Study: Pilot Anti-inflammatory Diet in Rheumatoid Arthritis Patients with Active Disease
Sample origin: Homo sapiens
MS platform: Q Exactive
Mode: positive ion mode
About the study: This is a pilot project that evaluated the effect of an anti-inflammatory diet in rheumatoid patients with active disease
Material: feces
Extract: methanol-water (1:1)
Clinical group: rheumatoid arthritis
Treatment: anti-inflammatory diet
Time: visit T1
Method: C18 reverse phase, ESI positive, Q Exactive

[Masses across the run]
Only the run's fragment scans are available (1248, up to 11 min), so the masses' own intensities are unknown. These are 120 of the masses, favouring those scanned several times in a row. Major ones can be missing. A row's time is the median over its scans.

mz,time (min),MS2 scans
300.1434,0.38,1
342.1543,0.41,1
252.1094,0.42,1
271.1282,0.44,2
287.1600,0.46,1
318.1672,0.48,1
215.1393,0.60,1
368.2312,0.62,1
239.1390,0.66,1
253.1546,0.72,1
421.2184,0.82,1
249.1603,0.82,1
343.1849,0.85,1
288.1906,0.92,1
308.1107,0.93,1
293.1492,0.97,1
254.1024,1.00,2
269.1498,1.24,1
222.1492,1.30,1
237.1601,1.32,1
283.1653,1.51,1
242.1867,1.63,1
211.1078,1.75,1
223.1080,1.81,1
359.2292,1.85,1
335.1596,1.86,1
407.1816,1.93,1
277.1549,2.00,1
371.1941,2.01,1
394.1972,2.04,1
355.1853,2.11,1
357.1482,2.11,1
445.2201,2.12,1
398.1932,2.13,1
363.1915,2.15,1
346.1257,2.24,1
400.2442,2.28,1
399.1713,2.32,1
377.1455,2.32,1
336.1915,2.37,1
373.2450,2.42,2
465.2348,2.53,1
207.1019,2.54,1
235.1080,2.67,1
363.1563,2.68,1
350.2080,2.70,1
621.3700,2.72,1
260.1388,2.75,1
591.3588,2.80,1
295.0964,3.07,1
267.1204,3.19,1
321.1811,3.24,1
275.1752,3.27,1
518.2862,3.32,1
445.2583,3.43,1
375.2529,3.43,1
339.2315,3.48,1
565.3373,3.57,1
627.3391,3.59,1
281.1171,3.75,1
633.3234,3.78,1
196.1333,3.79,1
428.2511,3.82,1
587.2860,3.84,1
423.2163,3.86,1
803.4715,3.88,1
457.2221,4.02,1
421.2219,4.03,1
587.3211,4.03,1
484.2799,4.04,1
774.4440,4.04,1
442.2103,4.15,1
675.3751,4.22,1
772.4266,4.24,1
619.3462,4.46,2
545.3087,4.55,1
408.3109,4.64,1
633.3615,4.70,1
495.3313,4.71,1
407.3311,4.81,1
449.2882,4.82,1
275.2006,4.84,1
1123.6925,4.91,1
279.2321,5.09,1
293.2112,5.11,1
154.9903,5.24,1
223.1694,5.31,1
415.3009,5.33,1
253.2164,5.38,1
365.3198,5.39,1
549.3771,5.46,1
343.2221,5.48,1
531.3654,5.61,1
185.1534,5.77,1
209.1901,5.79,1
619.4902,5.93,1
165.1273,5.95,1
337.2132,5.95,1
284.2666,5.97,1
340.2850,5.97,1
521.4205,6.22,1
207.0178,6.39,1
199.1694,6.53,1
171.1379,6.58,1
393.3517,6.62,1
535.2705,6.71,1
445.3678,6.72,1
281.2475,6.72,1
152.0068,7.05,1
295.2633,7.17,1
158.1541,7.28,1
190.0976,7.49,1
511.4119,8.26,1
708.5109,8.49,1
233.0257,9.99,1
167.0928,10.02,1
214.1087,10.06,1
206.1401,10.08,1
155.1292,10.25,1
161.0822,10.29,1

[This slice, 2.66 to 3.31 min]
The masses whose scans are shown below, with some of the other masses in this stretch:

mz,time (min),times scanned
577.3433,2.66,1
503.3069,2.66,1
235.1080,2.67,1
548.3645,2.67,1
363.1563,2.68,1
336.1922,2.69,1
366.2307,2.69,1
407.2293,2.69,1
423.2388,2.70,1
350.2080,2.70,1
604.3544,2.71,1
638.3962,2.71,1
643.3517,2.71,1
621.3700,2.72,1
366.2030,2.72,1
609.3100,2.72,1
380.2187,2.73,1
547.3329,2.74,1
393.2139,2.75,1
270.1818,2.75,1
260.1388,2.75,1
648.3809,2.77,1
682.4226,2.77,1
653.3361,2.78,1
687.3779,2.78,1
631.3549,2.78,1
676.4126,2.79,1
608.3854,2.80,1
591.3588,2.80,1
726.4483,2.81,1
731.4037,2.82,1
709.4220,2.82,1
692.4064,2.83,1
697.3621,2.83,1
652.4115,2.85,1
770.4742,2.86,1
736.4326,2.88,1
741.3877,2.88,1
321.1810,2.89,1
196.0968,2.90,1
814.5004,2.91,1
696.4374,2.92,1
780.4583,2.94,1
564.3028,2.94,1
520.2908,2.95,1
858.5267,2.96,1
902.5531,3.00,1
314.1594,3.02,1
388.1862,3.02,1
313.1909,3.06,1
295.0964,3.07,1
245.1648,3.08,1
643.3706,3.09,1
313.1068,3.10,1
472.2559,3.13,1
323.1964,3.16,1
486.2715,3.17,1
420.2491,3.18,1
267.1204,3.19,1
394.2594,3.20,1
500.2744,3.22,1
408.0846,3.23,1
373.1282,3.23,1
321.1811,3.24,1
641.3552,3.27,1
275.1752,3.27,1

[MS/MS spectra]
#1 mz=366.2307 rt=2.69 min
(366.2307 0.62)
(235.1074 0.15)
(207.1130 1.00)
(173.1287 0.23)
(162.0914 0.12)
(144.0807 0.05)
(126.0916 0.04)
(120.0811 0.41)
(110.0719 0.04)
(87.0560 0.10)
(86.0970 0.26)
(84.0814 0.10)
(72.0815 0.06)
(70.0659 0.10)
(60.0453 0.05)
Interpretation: By mass alone: 144.0807 C10H10N+, 120.0811 C8H10N+, 87.0560 C3H7N2O+, 86.0970 C5H12N+, 84.0814 C5H10N+, 72.0815 C4H10N+, 70.0659 C4H8N+. Formula candidates: C19H33N3O2P+, score 0.12. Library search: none.

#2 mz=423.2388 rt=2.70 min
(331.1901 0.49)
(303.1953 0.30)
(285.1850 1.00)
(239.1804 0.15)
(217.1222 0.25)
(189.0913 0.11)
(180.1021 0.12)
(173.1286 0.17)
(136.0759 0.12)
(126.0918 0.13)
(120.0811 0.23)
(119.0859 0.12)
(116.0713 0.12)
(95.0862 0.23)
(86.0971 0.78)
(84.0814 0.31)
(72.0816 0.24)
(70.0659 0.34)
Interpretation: By mass alone: 136.0759 C8H10NO+, 126.0918 C7H12NO+, 120.0811 C8H10N+, 119.0859 C9H11+, 116.0713 C5H10NO2+, 95.0862 C7H11+, 86.0971 C5H12N+, 84.0814 C5H10N+, 72.0816 C4H10N+, 70.0659 C4H8N+. Formula candidates: C24H31N4O3+, score 0.49. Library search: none.

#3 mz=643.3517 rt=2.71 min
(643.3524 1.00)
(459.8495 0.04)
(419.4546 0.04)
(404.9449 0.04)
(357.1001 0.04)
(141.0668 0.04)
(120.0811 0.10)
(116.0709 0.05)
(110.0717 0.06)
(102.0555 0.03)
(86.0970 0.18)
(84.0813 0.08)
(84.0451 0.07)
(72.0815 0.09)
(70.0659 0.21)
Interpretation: By mass alone: 141.0668 C6H9N2O2+, 120.0811 C8H10N+, 116.0709 C5H10NO2+, 110.0717 C5H8N3+, 102.0555 C4H8NO2+, 86.0970 C5H12N+, 84.0813 C5H10N+, 84.0451 C4H6NO+, 72.0815 C4H10N+, 70.0659 C4H8N+. No formula scored well. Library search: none.

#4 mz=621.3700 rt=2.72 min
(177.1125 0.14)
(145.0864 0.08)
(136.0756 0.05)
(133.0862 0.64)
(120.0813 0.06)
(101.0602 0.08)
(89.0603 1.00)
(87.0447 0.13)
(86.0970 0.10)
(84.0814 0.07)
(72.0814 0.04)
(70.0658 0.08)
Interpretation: By mass alone: 145.0864 C7H13O3+, 133.0862 C6H13O3+, 120.0813 C8H10N+, 101.0602 C5H9O2+, 89.0603 C4H9O2+, 87.0447 C4H7O2+, 86.0970 C5H12N+, 84.0814 C5H10N+, 70.0658 C4H8N+. No formula scored well. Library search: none.

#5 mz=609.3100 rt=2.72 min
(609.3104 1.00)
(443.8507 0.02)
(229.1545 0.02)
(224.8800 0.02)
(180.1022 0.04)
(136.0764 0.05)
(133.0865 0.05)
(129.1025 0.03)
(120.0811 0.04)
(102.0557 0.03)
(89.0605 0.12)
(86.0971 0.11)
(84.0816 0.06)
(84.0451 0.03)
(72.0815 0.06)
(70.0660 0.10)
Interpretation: By mass alone: 136.0764 C8H10NO+, 133.0865 C6H13O3+, 129.1025 C6H13N2O+, 120.0811 C8H10N+, 102.0557 C4H8NO2+, 89.0605 C4H9O2+, 86.0971 C5H12N+, 84.0816 C5H10N+, 84.0451 C4H6NO+, 72.0815 C4H10N+, 70.0660 C4H8N+. No formula scored well. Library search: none.

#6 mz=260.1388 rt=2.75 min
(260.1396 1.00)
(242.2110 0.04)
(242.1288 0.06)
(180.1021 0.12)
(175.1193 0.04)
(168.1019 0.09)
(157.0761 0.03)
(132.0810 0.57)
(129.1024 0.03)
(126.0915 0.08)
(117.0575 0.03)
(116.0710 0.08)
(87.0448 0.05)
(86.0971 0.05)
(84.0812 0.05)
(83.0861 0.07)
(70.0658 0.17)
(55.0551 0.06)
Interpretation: Precursor loses H2O to 242.1288. Formula candidates: C14H18N3O2+, score 0.71. Top candidate: [M+H]+ of C14H17N3O2. Assuming C14H18N3O2+: assigned product ions: 242.1288 C14H16N3O+, 180.1021 C10H14NO2+, 168.1019 C9H14NO2+, 157.0761 C10H9N2+, 132.0810 C9H10N+, 129.1024 C6H13N2O+, 126.0915 C7H12NO+, 116.0710 C5H10NO2+, 87.0448 C4H7O2+, 86.0971 C5H12N+, 84.0812 C5H10N+, 83.0861 C6H11+, 70.0658 C4H8N+, 55.0551 C4H7+. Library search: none.

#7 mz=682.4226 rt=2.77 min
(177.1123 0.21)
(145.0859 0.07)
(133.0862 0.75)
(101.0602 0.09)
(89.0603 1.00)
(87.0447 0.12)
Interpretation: Ion C29H64NO16+, likely [M+NH4]+ of C29H60O16; structure open. Confidence 0.79.
Fragment ions:
  m/z 177.1123 C8H17O4+
  m/z 145.0859 C7H13O3+
  m/z 133.0862 C6H13O3+
  m/z 101.0602 C5H9O2+
  m/z 89.0603 C4H9O2+
  m/z 87.0447 C4H7O2+
Candidates for C29H60O16 [M+NH4]+, with the chance of each:
  OCCOCCOCCOCCOCCOCCOCCOCC(O)COCCOCCOCCOCCOCCOCCO (in silico) 9%
  COC(O)COCCOCCOCCOCCOCCOCCOCCOCCOCCOCCOCCOCCOCCO 5%
  OCCOCCOCCOCCOCCOCCOCC(O)CC(O)COCCOCCOCCOCCOCCOCCO (in silico) 3%
  not listed 83%

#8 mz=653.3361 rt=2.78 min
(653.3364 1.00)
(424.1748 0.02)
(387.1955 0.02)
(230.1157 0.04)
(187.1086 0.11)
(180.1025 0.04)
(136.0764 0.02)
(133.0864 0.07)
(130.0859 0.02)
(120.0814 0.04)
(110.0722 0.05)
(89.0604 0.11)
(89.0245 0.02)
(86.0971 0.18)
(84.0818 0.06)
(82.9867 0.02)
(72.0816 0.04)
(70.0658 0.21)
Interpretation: By mass alone: 136.0764 C8H10NO+, 133.0864 C6H13O3+, 120.0814 C8H10N+, 89.0604 C4H9O2+, 86.0971 C5H12N+, 72.0816 C4H10N+, 70.0658 C4H8N+. No formula scored well. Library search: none.

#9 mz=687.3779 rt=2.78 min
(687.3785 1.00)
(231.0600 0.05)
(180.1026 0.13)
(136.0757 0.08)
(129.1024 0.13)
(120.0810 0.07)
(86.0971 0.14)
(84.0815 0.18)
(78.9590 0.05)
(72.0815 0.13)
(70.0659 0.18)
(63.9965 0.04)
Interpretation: Comes out with scan 7, and the two masses fit one molecule, C29H60O16, as [M+NH4]+ there and [M+Na]+ here. Without that clue: By mass alone: 129.1024 C6H13N2O+, 120.0810 C8H10N+, 86.0971 C5H12N+, 84.0815 C5H10N+, 72.0815 C4H10N+, 70.0659 C4H8N+. No formula scored well. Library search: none.

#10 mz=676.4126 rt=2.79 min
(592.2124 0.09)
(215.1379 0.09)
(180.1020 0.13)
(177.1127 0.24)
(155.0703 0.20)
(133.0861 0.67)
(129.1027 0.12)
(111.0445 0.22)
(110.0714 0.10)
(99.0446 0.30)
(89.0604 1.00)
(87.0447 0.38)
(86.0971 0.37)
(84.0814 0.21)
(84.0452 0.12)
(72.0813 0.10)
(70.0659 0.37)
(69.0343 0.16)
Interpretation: Best ion formula, uncertain: C30H62NO15+. Another ion of the same compound would help confirm this. Confidence 0.65.
Fragment ions:
  m/z 180.1020 C10H14NO2+
  m/z 177.1127 C8H17O4+
  m/z 155.0703 C8H11O3+
  m/z 133.0861 C6H13O3+
  m/z 111.0445 C6H7O2+
  m/z 99.0446 C5H7O2+
  m/z 89.0604 C4H9O2+
  m/z 87.0447 C4H7O2+
  m/z 86.0971 C5H12N+
  m/z 84.0814 C5H10N+
  m/z 84.0452 C4H6NO+
  m/z 72.0813 C4H10N+
  m/z 70.0659 C4H8N+
  m/z 69.0343 C4H5O+

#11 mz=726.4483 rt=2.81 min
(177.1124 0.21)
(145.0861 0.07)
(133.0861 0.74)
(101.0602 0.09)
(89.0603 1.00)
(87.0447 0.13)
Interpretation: Ion C31H68NO17+, likely [M+NH4]+ of C31H64O17; structure open. Confidence 0.81. Likely class: Glycerolipids.
Fragment ions:
  m/z 177.1124 C8H17O4+
  m/z 145.0861 C7H13O3+
  m/z 133.0861 C6H13O3+
  m/z 101.0602 C5H9O2+
  m/z 89.0603 C4H9O2+
  m/z 87.0447 C4H7O2+
Candidates for C31H64O17 [M+NH4]+, with the chance of each:
  OCCOCCOCCOCCOCCOCCOCCOCC(O)COCCOCCOCCOCCOCCOCCOCCO (in silico) 7%
  OCCOCCOCCOCCOCCOCCOCCOCCOCC(O)COCCOCCOCCOCCOCCOCCO (in silico) 3%
  not listed 90%

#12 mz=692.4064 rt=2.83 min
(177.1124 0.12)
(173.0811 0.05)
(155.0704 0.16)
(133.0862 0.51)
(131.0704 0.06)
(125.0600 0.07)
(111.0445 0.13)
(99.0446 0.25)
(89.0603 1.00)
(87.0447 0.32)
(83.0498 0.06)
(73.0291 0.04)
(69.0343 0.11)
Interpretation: Ion C30H62NO16+, likely [M+NH4]+ of C30H58O16; structure open. Confidence 0.98.
Fragment ions:
  m/z 177.1124 C8H17O4+
  m/z 173.0811 C8H13O4+
  m/z 155.0704 C8H11O3+
  m/z 133.0862 C6H13O3+
  m/z 131.0704 C6H11O3+
  m/z 125.0600 C7H9O2+
  m/z 111.0445 C6H7O2+
  m/z 99.0446 C5H7O2+
  m/z 89.0603 C4H9O2+
  m/z 87.0447 C4H7O2+
  m/z 83.0498 C5H7O+
  m/z 73.0291 C3H5O2+
  m/z 69.0343 C4H5O+

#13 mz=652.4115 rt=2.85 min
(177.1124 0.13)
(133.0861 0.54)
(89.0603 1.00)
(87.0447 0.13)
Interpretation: Formula C28H58O15, ion [M+NH4]+. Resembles HO-PEG14-OH (OCCOCCOCCOCCOCCOCCOCCOCCOCCOCCOCCOCCOCCOCCO) but not peak for peak; possibly an isomer.
Fragment ions:
  m/z 177.1124 C8H17O4+
  m/z 133.0861 C6H13O3+
  m/z 89.0603 C4H9O2+
  m/z 87.0447 C4H7O2+

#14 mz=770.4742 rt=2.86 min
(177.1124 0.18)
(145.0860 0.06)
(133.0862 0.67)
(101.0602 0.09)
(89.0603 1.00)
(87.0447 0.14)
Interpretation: Ion C33H72NO18+, likely [M+NH4]+ of C33H68O18; structure open. Confidence 0.90.
Fragment ions:
  m/z 177.1124 C8H17O4+
  m/z 145.0860 C7H13O3+
  m/z 133.0862 C6H13O3+
  m/z 101.0602 C5H9O2+
  m/z 89.0603 C4H9O2+
  m/z 87.0447 C4H7O2+
Candidates for C33H68O18 [M+NH4]+, with the chance of each:
  OCCOCCOCCOCCOCCOCC(COCCOCCOCCOCCOCCO)OCCOCCOCCOCCOCCO 13%
  not listed 87%

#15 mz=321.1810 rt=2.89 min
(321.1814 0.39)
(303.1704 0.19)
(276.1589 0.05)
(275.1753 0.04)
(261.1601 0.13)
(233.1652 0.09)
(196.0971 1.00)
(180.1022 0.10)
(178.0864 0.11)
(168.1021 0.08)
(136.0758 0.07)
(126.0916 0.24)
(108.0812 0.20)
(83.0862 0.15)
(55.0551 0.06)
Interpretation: Best ion formula, uncertain: C17H25N2O4+. Confidence 0.81.
Fragment ions:
  m/z 321.1814 C17H25N2O4+ (precursor)
  m/z 303.1704 C17H23N2O3+
  m/z 261.1601 C15H21N2O2+
  m/z 233.1652 C14H21N2O+
  m/z 196.0971 C10H14NO3+
  m/z 180.1022 C10H14NO2+
  m/z 178.0864 C10H12NO2+
  m/z 168.1021 C9H14NO2+
  m/z 136.0758 C8H10NO+
  m/z 126.0916 C7H12NO+
  m/z 108.0812 C7H10N+
  m/z 83.0862 C6H11+
  m/z 55.0551 C4H7+

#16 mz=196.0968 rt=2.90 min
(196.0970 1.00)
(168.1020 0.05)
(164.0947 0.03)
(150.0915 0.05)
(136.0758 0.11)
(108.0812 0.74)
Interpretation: Ion formula C10H14NO3+; adduct and structure open. Confidence 1.00.
Fragment ions:
  m/z 196.0970 C10H14NO3+ (precursor)
  m/z 168.1020 C9H14NO2+
  m/z 150.0915 C9H12NO+
  m/z 136.0758 C8H10NO+
  m/z 108.0812 C7H10N+

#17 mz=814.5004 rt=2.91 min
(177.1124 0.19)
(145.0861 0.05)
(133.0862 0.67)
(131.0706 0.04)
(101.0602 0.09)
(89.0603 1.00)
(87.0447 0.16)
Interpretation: Ion C35H76NO19+, likely [M+NH4]+ of C35H72O19; structure open. Confidence 0.90.
Fragment ions:
  m/z 177.1124 C8H17O4+
  m/z 145.0861 C7H13O3+
  m/z 133.0862 C6H13O3+
  m/z 131.0706 C6H11O3+
  m/z 101.0602 C5H9O2+
  m/z 89.0603 C4H9O2+
  m/z 87.0447 C4H7O2+
Candidates for C35H72O19 [M+NH4]+, with the chance of each:
  OCCOCCOCCOCCOCCOCCOCCOCCOCCOCCOCCOCCOCCOCCOCCOCCOCC(O)CO (in silico) 8%
  OCCOCCOCCOCCOCC(COCCOCCOCCO)(COCCOCCOCCOCCO)COCCOCCOCCOCCO 5%
  not listed 87%

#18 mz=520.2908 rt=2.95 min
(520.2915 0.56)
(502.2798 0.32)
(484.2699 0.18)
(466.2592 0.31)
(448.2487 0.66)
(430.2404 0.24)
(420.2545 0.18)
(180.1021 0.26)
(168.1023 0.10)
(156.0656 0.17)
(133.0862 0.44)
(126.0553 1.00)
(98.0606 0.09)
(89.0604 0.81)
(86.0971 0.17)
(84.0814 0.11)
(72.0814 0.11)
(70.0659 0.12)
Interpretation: Best ion formula, uncertain: C28H42NO8+. Confidence 0.81.
Fragment ions:
  m/z 520.2915 C28H42NO8+ (precursor)
  m/z 484.2699 C28H38NO6+
  m/z 466.2592 C28H36NO5+
  m/z 448.2487 C28H34NO4+
  m/z 430.2404 C28H32NO3+
  m/z 420.2545 C27H34NO3+
  m/z 180.1021 C10H14NO2+
  m/z 168.1023 C9H14NO2+
  m/z 156.0656 C7H10NO3+
  m/z 126.0553 C6H8NO2+
  m/z 98.0606 C5H8NO+
  m/z 86.0971 C5H12N+
  m/z 84.0814 C5H10N+
  m/z 72.0814 C4H10N+
  m/z 70.0659 C4H8N+

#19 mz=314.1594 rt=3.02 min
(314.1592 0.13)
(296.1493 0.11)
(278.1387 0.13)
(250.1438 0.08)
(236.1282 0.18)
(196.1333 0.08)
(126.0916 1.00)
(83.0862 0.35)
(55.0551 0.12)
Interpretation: Ion formula C15H24NO6+; adduct and structure open. Confidence 0.97. Likely class: Carboxylic acids and derivatives.
Fragment ions:
  m/z 314.1592 C15H24NO6+ (precursor)
  m/z 296.1493 C15H22NO5+
  m/z 278.1387 C15H20NO4+
  m/z 250.1438 C14H20NO3+
  m/z 236.1282 C13H18NO3+
  m/z 196.1333 C11H18NO2+
  m/z 126.0916 C7H12NO+
  m/z 83.0862 C6H11+
  m/z 55.0551 C4H7+

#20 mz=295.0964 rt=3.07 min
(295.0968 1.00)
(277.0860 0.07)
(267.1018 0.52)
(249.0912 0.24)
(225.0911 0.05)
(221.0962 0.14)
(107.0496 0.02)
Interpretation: Ion formula C18H15O4+; adduct and structure open. Confidence 1.00.
Fragment ions:
  m/z 295.0968 C18H15O4+ (precursor)
  m/z 277.0860 C18H13O3+
  m/z 267.1018 C17H15O3+
  m/z 249.0912 C17H13O2+
  m/z 225.0911 C15H13O2+
  m/z 221.0962 C16H13O+
  m/z 107.0496 C7H7O+

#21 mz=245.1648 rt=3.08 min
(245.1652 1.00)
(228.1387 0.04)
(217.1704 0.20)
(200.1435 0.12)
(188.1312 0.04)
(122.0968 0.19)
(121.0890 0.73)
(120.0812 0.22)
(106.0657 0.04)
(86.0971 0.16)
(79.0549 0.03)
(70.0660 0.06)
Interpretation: Best ion formula, uncertain: C15H21N2O+. Confidence 0.82.
Fragment ions:
  m/z 245.1652 C15H21N2O+ (precursor)
  m/z 228.1387 C15H18NO+
  m/z 217.1704 C14H21N2+
  m/z 200.1435 C14H18N+
  m/z 122.0968 C8H12N+
  m/z 121.0890 C8H11N+•
  m/z 120.0812 C8H10N+
  m/z 106.0657 C7H8N+
  m/z 86.0971 C5H12N+
  m/z 79.0549 C6H7+
  m/z 70.0660 C4H8N+

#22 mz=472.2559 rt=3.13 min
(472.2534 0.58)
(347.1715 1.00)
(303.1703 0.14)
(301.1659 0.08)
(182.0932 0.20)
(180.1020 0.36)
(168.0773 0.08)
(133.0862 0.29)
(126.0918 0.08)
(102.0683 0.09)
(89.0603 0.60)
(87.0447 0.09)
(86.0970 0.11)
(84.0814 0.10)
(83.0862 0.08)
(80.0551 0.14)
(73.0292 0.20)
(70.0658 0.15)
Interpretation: By mass alone: 168.0773 C7H10N3O2+, 133.0862 C6H13O3+, 126.0918 C7H12NO+, 89.0603 C4H9O2+, 87.0447 C4H7O2+, 86.0970 C5H12N+, 84.0814 C5H10N+, 83.0862 C6H11+, 73.0292 C3H5O2+, 70.0658 C4H8N+. Formula candidates: C24H34N5O5+, score 0.36. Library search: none.

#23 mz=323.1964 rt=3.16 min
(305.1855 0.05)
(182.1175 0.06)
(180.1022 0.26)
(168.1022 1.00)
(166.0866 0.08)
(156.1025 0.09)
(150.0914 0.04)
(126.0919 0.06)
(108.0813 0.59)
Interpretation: Best ion formula, uncertain: C17H27N2O4+. Confidence 0.64.
Fragment ions:
  m/z 182.1175 C10H16NO2+
  m/z 180.1022 C10H14NO2+
  m/z 168.1022 C9H14NO2+
  m/z 166.0866 C9H12NO2+
  m/z 156.1025 C8H14NO2+
  m/z 150.0914 C9H12NO+
  m/z 126.0919 C7H12NO+
  m/z 108.0813 C7H10N+

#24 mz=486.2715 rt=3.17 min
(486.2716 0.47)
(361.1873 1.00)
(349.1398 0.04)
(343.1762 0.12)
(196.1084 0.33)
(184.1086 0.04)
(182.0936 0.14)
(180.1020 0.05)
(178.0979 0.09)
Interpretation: No formula scored well. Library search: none.

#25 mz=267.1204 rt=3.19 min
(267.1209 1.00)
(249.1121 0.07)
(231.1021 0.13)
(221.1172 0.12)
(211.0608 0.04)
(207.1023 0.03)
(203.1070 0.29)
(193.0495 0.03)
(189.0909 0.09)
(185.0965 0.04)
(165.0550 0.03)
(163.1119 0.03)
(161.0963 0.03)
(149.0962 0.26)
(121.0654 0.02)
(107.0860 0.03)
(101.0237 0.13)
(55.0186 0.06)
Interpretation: By mass alone: 107.0860 C8H11+, 101.0237 C4H5O3+. No formula scored well. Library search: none.

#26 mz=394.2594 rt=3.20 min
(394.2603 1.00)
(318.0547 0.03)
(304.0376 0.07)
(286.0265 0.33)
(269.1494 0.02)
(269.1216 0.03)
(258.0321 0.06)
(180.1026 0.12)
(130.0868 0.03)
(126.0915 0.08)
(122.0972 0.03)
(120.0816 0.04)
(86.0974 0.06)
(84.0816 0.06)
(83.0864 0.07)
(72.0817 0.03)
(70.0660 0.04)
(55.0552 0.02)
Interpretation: By mass alone: 130.0868 C6H12NO2+, 126.0915 C7H12NO+, 122.0972 C8H12N+, 120.0816 C8H10N+, 84.0816 C5H10N+. No formula scored well. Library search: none.

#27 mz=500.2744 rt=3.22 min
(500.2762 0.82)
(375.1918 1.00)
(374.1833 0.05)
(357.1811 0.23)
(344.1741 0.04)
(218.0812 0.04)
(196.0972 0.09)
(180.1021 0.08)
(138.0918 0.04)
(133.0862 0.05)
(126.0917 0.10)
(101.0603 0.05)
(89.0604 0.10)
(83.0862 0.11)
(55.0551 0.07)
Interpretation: By mass alone: 126.0917 C7H12NO+, 101.0603 C5H9O2+, 89.0604 C4H9O2+, 83.0862 C6H11+. No formula scored well. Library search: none.

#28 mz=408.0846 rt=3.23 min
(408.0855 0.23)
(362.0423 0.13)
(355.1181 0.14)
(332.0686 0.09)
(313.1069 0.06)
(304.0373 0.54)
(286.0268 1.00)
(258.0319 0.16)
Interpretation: [M+H]+ of C19H18ClNO7; best candidate, uncertain: CCOC(=O)c1c(COCC(=O)O)nc(C)c(C(=O)O)c1-c1ccccc1Cl. Confidence 0.68. Likely class: Benzene and substituted derivatives.
Fragment ions:
  m/z 408.0855 C19H19ClNO7+ (precursor)
  m/z 332.0686 C17H15ClNO4+
  m/z 304.0373 C15H11ClNO4+
  m/z 286.0268 C15H9ClNO3+
  m/z 258.0319 C14H9ClNO2+
Candidates for C19H18ClNO7 [M+H]+, with the chance of each:
  CCOC(=O)c1c(COCC(=O)O)nc(C)c(C(=O)O)c1-c1ccccc1Cl 68%
  CCOC(=O)c1c(C)nc(CO)c(C(=O)OCC(=O)O)c1-c1ccccc1Cl (in silico) 3%
  not listed 29%

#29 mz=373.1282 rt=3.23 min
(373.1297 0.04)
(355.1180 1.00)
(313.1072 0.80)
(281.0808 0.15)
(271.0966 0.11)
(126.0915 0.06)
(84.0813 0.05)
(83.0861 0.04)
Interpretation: Ion C20H21O7+, likely [M+H]+ of C20H20O7; structure open. Confidence 0.86.
Fragment ions:
  m/z 373.1297 C20H21O7+ (precursor)
  m/z 355.1180 C20H19O6+
  m/z 313.1072 C18H17O5+
  m/z 281.0808 C17H13O4+
  m/z 271.0966 C16H15O4+
  m/z 83.0861 C6H11+

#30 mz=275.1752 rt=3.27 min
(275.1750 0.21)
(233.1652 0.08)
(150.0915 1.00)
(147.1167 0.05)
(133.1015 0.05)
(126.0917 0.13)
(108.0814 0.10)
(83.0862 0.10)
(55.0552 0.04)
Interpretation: Ion C16H23N2O2+, likely [M+H]+ of C16H22N2O2; structure open. Confidence 0.70.
Fragment ions:
  m/z 275.1750 C16H23N2O2+ (precursor)
  m/z 233.1652 C14H21N2O+
  m/z 150.0915 C9H12NO+
  m/z 147.1167 C11H15+
  m/z 133.1015 C10H13+
  m/z 126.0917 C7H12NO+
  m/z 108.0814 C7H10N+
  m/z 83.0862 C6H11+
  m/z 55.0552 C4H7+

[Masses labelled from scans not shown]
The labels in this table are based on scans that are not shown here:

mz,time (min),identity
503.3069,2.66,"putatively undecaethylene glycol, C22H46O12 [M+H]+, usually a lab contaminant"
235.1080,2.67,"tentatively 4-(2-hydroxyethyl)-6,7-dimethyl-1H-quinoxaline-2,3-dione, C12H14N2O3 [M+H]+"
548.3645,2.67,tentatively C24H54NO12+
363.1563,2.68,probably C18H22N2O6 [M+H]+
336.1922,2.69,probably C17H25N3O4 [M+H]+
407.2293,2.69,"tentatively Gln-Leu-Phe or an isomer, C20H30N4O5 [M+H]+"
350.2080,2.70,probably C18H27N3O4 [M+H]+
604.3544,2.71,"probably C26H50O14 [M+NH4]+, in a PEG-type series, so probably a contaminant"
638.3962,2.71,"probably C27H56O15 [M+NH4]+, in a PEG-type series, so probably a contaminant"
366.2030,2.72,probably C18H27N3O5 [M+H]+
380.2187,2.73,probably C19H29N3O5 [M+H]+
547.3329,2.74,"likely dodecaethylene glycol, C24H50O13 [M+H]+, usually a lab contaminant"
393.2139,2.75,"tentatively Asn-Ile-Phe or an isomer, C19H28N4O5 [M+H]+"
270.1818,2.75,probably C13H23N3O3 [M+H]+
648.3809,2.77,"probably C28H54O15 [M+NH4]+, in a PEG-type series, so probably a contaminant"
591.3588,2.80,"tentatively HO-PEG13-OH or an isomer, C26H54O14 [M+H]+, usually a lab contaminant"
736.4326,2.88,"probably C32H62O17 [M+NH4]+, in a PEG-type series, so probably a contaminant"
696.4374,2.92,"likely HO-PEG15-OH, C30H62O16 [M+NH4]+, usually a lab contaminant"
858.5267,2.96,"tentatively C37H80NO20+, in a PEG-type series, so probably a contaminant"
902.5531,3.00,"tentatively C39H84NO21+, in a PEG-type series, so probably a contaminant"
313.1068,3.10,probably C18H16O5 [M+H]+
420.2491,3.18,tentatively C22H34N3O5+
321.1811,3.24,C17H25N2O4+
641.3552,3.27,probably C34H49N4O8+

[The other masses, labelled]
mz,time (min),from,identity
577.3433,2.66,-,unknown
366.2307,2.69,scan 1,unknown
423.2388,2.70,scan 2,unknown
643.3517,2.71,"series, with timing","probably [M+Na]+ of the molecule that gives 638.3962 (C27H56O15), in a PEG-type series, so probably a contaminant"
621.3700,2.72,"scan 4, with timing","probably [M+H]+ of the molecule that gives 638.3962 (C27H56O15), in a PEG-type series, so probably a contaminant"
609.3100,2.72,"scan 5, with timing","probably [M+Na]+ of the molecule that gives 604.3544 (C26H50O14), in a PEG-type series, so probably a contaminant"
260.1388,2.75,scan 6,unknown
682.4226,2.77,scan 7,"probably C29H60O16 [M+NH4]+, in a PEG-type series, so probably a contaminant"
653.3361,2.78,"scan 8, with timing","probably [M+Na]+ of the molecule that gives 648.3809 (C28H54O15), in a PEG-type series, so probably a contaminant"
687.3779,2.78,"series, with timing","probably [M+Na]+ of the molecule that gives 682.4226 (C29H60O16), in a PEG-type series, so probably a contaminant"
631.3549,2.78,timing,"probably [M+H]+ of the molecule that gives 648.3809 (C28H54O15), in a PEG-type series, so probably a contaminant"
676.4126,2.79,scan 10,tentatively C30H62NO15+
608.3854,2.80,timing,"probably [M+NH4]+ of the molecule that gives 591.3588 (tentatively HO-PEG13-OH or an isomer), usually a lab contaminant"
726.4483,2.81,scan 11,"probably C31H64O17 [M+NH4]+, in a PEG-type series, so probably a contaminant"
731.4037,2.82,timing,"probably [M+Na]+ of the molecule that gives 726.4483 (C31H64O17), in a PEG-type series, so probably a contaminant"
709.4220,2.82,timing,"probably [M+H]+ of the molecule that gives 726.4483 (C31H64O17), in a PEG-type series, so probably a contaminant"
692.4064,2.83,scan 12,"probably C30H58O16 [M+NH4]+, in a PEG-type series, so probably a contaminant"
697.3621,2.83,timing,"probably [M+Na]+ of the molecule that gives 692.4064 (C30H58O16), in a PEG-type series, so probably a contaminant"
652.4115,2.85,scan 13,"tentatively HO-PEG14-OH or an isomer, C28H58O15 [M+NH4]+, usually a lab contaminant"
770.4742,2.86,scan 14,"probably C33H68O18 [M+NH4]+, in a PEG-type series, so probably a contaminant"
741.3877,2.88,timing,"probably [M+Na]+ of the molecule that gives 736.4326 (C32H62O17), in a PEG-type series, so probably a contaminant"
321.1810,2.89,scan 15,tentatively C17H25N2O4+
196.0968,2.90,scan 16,C10H14NO3+
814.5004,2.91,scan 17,"probably C35H72O19 [M+NH4]+, in a PEG-type series, so probably a contaminant"
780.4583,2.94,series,"likely a PEG-type polymer or detergent, one of a series 44.026 Da apart in neutral mass"
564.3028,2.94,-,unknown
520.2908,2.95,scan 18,tentatively C28H42NO8+
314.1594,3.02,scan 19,C15H24NO6+
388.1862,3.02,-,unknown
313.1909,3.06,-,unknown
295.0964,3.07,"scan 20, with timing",probably [M+H-H2O]+ of the molecule that gives 313.1068 (C18H16O5)
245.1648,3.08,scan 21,tentatively C15H21N2O+
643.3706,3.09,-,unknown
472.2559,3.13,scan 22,unknown
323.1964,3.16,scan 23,tentatively C17H27N2O4+
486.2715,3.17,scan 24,unknown
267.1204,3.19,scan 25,unknown
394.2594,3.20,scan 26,unknown
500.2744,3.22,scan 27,unknown
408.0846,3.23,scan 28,"tentatively CCOC(=O)c1c(COCC(=O)O)nc(C)c(C(=O)O)c1-c1ccccc1Cl, C19H18ClNO7 [M+H]+"
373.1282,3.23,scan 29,probably C20H20O7 [M+H]+
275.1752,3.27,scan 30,probably C16H22N2O2 [M+H]+

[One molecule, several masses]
- At 2.71 min, 2 masses probably come from one molecule, C26H50O14, in a PEG-type series, so probably a contaminant: 604.3544 [M+NH4]+ and 609.3100 [M+Na]+.
- At 2.71 min, 3 masses probably come from one molecule, C27H56O15, in a PEG-type series, so probably a contaminant: 638.3962 [M+NH4]+, 621.3700 [M+H]+ and 643.3517 [M+Na]+.
- At 2.77 min, 3 masses probably come from one molecule, C28H54O15, in a PEG-type series, so probably a contaminant: 648.3809 [M+NH4]+, 631.3549 [M+H]+ and 653.3361 [M+Na]+.
- At 2.77 min, 2 masses probably come from one molecule, C29H60O16, in a PEG-type series, so probably a contaminant: 682.4226 [M+NH4]+ and 687.3779 [M+Na]+.
- At 2.80 min, 2 masses probably come from one molecule, tentatively HO-PEG13-OH or an isomer (C26H54O14), usually a lab contaminant: 591.3588 [M+H]+ and 608.3854 [M+NH4]+.
- At 2.81 min, 3 masses probably come from one molecule, C31H64O17, in a PEG-type series, so probably a contaminant: 726.4483 [M+NH4]+, 709.4220 [M+H]+ and 731.4037 [M+Na]+.
- At 2.83 min, 2 masses probably come from one molecule, C30H58O16, in a PEG-type series, so probably a contaminant: 692.4064 [M+NH4]+ and 697.3621 [M+Na]+.
- At 2.88 min, 2 masses probably come from one molecule, C32H62O17, in a PEG-type series, so probably a contaminant: 736.4326 [M+NH4]+ and 741.3877 [M+Na]+.
- At 3.10 min, 2 masses probably come from one molecule, C18H16O5: 313.1068 [M+H]+ and 295.0964 [M+H-H2O]+.